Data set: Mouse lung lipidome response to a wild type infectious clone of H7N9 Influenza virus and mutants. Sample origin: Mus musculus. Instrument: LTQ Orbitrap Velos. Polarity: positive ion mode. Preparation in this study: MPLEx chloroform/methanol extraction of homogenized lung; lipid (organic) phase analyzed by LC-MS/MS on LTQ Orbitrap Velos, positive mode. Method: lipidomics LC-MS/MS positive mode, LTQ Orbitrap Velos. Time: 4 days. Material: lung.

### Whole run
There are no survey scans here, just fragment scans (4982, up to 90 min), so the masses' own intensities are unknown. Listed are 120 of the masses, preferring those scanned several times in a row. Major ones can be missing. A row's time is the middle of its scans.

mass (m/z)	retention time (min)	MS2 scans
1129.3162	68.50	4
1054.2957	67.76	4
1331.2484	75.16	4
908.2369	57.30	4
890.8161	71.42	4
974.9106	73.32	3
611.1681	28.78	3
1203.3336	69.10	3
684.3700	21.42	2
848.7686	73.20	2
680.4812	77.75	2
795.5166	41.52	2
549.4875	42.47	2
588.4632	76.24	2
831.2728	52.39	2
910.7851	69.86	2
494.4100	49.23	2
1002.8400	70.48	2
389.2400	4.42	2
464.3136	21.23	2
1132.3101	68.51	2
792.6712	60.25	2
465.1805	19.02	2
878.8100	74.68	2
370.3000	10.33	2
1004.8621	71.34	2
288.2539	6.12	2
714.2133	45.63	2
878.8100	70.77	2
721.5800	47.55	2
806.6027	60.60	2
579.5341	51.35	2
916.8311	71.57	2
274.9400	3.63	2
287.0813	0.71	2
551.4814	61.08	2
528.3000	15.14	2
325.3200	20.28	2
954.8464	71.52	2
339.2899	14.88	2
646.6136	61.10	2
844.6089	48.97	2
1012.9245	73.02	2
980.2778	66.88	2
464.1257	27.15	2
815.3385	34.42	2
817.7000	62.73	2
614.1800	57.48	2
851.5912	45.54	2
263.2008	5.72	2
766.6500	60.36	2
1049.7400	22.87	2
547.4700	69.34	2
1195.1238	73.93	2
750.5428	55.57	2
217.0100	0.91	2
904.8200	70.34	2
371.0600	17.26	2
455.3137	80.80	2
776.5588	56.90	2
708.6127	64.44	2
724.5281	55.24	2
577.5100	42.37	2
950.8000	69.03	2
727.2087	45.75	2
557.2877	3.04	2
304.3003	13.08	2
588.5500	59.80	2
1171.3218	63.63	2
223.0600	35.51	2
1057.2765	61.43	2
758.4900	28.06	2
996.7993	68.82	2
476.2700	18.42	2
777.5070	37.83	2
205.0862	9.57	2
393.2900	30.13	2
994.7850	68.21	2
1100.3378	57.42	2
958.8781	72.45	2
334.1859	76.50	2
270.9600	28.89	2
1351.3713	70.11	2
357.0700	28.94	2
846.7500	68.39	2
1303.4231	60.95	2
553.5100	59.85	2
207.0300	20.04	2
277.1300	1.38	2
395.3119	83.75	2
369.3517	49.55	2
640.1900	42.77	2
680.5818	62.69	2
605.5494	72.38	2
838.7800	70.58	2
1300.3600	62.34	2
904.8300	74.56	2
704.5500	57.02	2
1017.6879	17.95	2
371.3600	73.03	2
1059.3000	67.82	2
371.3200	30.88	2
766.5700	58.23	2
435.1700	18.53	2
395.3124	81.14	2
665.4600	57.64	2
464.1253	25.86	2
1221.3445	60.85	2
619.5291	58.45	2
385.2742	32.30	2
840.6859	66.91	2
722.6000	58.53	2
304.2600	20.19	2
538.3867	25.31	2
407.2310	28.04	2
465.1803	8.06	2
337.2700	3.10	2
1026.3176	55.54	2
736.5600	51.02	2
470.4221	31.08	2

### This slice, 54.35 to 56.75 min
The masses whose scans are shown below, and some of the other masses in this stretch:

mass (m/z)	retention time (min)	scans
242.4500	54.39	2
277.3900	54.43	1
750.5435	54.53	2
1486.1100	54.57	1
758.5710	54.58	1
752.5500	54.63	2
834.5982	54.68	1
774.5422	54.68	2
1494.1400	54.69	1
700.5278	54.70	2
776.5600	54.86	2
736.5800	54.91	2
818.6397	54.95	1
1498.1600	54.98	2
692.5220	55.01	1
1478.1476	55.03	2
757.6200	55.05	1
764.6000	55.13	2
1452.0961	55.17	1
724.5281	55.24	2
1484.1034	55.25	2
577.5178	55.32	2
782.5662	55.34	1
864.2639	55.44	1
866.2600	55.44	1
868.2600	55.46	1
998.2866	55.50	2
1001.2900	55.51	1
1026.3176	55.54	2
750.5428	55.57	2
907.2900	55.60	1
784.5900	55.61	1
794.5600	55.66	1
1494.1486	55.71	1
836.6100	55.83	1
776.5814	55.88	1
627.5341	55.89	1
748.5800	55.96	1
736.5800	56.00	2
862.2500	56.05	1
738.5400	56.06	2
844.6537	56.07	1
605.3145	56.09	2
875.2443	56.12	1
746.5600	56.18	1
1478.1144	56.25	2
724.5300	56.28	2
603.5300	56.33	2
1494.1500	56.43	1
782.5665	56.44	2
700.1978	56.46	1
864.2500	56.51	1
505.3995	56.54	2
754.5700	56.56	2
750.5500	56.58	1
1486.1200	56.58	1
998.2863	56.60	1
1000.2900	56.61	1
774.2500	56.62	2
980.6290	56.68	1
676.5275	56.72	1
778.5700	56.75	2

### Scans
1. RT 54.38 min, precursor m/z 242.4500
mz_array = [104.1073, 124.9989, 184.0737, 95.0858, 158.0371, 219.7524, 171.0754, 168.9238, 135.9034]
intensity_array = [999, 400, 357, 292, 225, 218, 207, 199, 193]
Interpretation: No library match. Formula: undetermined.

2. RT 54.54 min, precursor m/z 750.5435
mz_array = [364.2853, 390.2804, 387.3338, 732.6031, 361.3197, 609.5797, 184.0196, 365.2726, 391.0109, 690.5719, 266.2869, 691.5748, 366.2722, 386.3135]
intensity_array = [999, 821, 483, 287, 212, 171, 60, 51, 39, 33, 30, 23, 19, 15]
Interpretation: Tentative composition C43H77NO7P+.
Peaks:
- 390.2804: C27H36NO+
- 364.2853: C22H38NO3+

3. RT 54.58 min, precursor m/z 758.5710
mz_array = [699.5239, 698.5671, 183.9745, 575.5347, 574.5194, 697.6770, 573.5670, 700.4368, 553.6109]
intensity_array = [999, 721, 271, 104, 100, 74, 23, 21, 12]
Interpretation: Likely formula C42H80NO8P ([M+H]+, ion C42H81NO8P+).
Peaks:
- 699.5239: C39H74NO7P+•
- 574.5194: C37H68NO3+

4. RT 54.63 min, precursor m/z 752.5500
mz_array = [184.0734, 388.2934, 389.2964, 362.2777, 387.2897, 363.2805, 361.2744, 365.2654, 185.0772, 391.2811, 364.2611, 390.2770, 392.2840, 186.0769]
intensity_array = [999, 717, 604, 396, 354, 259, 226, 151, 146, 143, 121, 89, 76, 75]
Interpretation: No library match. Formula: undetermined.

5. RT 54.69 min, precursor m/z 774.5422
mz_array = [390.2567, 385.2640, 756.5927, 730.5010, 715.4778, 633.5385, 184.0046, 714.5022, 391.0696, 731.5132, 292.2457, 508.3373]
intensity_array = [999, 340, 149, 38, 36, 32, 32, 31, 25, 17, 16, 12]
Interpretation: Ion formula C45H77NO7P+; adduct and structure open. Class: Glycerophospholipids. A better scan would help confirm this.

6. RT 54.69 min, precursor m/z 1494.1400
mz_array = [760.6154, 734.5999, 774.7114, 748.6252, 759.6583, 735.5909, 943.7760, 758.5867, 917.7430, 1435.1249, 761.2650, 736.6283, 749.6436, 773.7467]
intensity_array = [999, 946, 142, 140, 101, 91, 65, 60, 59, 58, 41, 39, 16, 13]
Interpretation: Tentative composition C80H164N2NaO16P2+. This ion alone may not settle the call. Some main peaks are unassigned, so the spectrum may be mixed.

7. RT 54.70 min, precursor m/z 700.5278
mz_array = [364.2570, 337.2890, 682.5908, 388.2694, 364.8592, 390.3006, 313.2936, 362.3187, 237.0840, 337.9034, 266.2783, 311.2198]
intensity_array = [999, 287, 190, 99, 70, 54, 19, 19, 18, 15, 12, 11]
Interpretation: Ion formula C39H75NO7P+; adduct and structure open. A better scan would help confirm this. Some main peaks are unassigned, so the spectrum may be mixed.

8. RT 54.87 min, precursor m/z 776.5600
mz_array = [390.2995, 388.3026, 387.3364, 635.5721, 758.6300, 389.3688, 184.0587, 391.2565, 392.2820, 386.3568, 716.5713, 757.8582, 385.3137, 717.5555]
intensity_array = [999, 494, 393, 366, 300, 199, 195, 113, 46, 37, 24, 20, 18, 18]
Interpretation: Tentative composition C45H79NO7P+. A better scan would help confirm this.

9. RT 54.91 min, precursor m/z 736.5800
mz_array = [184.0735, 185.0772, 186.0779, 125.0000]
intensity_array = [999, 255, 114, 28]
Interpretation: Tentatively the lipid PC O-32:0;O (C40H82NO8P, [M+H]+).
Peaks:
- 184.0735: C5H15NO4P+

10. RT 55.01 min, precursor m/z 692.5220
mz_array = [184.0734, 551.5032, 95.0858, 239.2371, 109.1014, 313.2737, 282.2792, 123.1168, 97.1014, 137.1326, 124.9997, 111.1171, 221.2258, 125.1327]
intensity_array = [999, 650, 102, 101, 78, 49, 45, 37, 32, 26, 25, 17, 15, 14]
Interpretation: Ion formula C37H75NO8P+; adduct and structure open.
Peaks:
- 551.5032: C35H67O4+
- 313.2737: C19H37O3+
- 282.2792: C18H36NO+
- 239.2371: C16H31O+
- 184.0734: C5H15NO4P+
- 109.1014: C8H13+
- 95.0858: C7H11+

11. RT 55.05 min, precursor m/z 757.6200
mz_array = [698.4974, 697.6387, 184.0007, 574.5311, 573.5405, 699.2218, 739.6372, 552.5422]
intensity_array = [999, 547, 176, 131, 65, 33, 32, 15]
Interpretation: Tentative composition C43H86N2O6P+. A better scan would help confirm this. Some main peaks are unassigned, so the spectrum may be mixed.

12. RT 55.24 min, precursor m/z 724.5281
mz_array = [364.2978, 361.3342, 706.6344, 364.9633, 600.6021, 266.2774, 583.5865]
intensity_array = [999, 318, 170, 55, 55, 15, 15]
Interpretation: Ion formula C41H75NO7P+; adduct and structure open. Class: Glycerophospholipids. A better scan would help confirm this.
Peaks:
- 364.2978: C19H43NO3P+
- 361.3342: C24H43NO+•

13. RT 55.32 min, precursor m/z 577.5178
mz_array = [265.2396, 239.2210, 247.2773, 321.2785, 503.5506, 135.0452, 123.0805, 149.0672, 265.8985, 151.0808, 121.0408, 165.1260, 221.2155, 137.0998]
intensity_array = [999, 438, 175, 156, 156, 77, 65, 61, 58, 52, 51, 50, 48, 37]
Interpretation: Ion formula C37H69O4+; adduct and structure open. A better scan would help confirm this.

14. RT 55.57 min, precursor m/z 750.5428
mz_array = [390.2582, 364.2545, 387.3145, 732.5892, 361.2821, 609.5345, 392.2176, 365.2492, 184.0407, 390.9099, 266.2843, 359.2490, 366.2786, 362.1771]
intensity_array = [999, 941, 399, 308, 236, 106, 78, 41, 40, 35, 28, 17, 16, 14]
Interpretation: Tentative composition C43H77NO7P+.

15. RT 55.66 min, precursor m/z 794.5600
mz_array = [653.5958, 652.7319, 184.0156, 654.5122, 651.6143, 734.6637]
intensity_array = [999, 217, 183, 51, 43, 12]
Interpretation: Tentative composition C45H79NO8P+. The selected precursor is its M+2 isotope peak.

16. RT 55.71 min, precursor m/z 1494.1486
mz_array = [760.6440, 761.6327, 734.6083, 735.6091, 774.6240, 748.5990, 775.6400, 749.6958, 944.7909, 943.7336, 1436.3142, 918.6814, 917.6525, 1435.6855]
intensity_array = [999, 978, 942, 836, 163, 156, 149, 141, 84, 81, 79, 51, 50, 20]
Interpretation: Tentative composition C80H164N2NaO16P2+. This ion alone may not settle the call. Some main peaks are unassigned, so the spectrum may be mixed.

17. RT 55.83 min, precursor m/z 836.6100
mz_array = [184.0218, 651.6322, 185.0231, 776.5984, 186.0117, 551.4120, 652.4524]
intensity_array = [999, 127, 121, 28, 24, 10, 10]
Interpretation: Tentative composition C44H86NO13+. A better scan would help confirm this.
Peaks:
- 651.6322: C42H83O4+

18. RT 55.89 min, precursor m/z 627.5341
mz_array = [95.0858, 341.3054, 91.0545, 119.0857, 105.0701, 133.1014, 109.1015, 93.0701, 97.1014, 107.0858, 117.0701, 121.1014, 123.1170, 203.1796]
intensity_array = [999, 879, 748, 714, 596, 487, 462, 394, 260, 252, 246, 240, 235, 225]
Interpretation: Tentative composition C41H71O4+.
Peaks:
- 341.3054: C21H41O3+
- 203.1796: C15H23+
- 133.1014: C10H13+
- 123.1170: C9H15+
- 121.1014: C9H13+
- 119.0857: C9H11+
- 117.0701: C9H9+
- 109.1015: C8H13+
- 107.0858: C8H11+
- 105.0701: C8H9+
- 97.1014: C7H13+
- 95.0858: C7H11+
- 93.0701: C7H9+
- 91.0545: C7H7+

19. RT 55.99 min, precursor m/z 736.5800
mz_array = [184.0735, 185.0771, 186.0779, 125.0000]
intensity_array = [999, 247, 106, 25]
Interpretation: Tentatively the lipid PC O-32:0;O (C40H82NO8P, [M+H]+).
Peaks:
- 184.0735: C5H15NO4P+

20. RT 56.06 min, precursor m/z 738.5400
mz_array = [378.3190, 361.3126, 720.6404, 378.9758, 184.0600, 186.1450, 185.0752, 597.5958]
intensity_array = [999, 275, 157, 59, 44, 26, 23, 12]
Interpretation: Tentative composition C42H77NO7P+. A better scan would help confirm this.

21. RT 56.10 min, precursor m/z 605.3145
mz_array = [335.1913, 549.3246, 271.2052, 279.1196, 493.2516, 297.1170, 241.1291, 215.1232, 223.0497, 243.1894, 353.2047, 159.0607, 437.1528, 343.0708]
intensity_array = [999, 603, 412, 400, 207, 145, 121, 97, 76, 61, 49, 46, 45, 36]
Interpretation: Likely Bis (2,4-di-tert-butylphenyl) pentaerythritol diphosphite, CC(C)(C)c1ccc(OP2OCC3(CO2)COP(Oc2ccc(C(C)(C)C)cc2C(C)(C)C)OC3)c(C(C)(C)C)c1 (C33H50O6P2, [M+H]+). A better scan would help confirm this.
Peaks:
- 549.3246: C31H51O4P2+
- 271.2052: C19H27O+
- 223.0497: C4H17O6P2+
Candidates for C33H50O6P2 [M+H]+, with the chance of each:
- Bis (2,4-di-tert-butylphenyl) pentaerythritol diphosphite, CC(C)(C)c1ccc(OP2OCC3(CO2)COP(Oc2ccc(C(C)(C)C)cc2C(C)(C)C)OC3)c(C(C)(C)C)c1 0.73
- other 0.27

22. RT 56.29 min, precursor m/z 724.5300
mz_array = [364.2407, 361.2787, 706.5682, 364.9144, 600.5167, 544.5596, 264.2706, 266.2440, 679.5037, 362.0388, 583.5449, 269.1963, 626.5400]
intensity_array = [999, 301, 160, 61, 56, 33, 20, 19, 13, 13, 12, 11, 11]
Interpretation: Ion formula C41H75NO7P+; adduct and structure open. A better scan would help confirm this.

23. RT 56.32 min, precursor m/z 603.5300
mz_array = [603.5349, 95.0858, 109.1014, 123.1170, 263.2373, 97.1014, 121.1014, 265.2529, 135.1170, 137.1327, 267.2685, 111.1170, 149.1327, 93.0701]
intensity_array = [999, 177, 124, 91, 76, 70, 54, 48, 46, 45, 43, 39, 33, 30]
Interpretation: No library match. Formula: undetermined. Low-mass fragments fit 149.1327 C11H17+, 137.1327 C10H17+, 135.1170 C10H15+, 123.1170 C9H15+, 121.1014 C9H13+, 111.1170 C8H15+, 109.1014 C8H13+, 97.1014 C7H13+, 95.0858 C7H11+, 93.0701 C7H9+.

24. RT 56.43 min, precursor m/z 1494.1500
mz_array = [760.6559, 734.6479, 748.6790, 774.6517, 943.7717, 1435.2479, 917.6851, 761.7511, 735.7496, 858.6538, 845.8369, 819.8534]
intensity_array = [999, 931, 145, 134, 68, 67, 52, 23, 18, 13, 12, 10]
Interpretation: Tentative composition C80H164N2NaO16P2+. This ion alone may not settle the call. Some main peaks are unassigned, so the spectrum may be mixed.

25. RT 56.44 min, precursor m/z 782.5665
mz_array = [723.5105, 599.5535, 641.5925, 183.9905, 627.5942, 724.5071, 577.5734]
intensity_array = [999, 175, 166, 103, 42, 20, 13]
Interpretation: Ion formula C42H82NNaO8P+; adduct and structure open. A better scan would help confirm this.

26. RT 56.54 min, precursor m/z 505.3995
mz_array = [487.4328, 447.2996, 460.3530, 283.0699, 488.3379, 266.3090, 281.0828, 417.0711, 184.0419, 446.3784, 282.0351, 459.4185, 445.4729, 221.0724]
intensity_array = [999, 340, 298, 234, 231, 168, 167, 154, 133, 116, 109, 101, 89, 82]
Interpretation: Ion formula C30H53N2O4+; adduct and structure open. A better scan would help confirm this. Some main peaks are unassigned, so the spectrum may be mixed.

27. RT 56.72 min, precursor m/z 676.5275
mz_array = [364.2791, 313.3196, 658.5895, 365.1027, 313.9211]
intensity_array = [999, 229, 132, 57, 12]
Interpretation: Ion formula C37H75NO7P+; adduct and structure open. A better scan would help confirm this.

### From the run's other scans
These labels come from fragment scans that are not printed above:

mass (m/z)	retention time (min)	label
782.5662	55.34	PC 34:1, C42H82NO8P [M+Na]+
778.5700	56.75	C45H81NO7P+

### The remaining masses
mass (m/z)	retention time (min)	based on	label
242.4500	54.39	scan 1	unknown
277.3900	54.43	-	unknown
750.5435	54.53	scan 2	tentatively C43H77NO7P+
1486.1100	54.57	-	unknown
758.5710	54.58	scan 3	probably C42H80NO8P [M+H]+
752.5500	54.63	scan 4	unknown
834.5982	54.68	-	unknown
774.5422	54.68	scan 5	probably C45H77NO7P+
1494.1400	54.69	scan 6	tentatively C80H164N2NaO16P2+ (the spectrum may be mixed)
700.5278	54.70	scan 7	probably C39H75NO7P+ (the spectrum may be mixed)
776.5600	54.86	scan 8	tentatively C45H79NO7P+
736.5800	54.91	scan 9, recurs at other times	tentatively PC O-32:0;O, C40H82NO8P [M+H]+ (perhaps background, or a peak's tail)
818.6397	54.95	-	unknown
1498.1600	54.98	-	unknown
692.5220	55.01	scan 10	C37H75NO8P+
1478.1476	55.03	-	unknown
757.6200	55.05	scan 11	tentatively C43H86N2O6P+ (the spectrum may be mixed)
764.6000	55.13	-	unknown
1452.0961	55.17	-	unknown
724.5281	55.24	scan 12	probably C41H75NO7P+
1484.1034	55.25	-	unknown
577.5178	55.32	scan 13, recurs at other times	probably C37H69O4+ (perhaps background, or a peak's tail)
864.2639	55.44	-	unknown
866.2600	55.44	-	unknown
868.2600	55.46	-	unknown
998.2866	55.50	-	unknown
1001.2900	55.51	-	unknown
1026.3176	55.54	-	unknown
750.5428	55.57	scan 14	tentatively C43H77NO7P+
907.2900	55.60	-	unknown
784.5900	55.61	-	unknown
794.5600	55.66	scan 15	perhaps an isotope peak of C45H79NO8P+
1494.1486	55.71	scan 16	tentatively C80H164N2NaO16P2+ (the spectrum may be mixed)
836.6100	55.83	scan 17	tentatively C44H86NO13+
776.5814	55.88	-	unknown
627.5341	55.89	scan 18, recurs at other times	tentatively C41H71O4+ (perhaps background, or a peak's tail)
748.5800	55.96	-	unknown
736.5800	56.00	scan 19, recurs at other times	tentatively PC O-32:0;O, C40H82NO8P [M+H]+ (perhaps background, or a peak's tail)
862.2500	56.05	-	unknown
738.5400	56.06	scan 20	tentatively C42H77NO7P+
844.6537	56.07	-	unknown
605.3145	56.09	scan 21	likely Bis (2,4-di-tert-butylphenyl) pentaerythritol diphosphite, C33H50O6P2 [M+H]+, usually a lab contaminant
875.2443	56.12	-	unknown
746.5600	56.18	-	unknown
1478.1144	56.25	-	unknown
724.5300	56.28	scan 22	probably C41H75NO7P+
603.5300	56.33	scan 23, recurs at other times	unknown (perhaps background, or a peak's tail)
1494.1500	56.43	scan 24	tentatively C80H164N2NaO16P2+ (the spectrum may be mixed)
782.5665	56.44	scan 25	probably C42H82NNaO8P+
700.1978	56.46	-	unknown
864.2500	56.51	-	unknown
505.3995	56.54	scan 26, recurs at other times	probably C30H53N2O4+ (the spectrum may be mixed) (perhaps background, or a peak's tail)
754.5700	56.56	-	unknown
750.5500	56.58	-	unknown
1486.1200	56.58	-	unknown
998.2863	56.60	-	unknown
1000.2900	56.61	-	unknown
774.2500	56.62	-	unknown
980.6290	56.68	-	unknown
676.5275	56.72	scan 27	probably C37H75NO7P+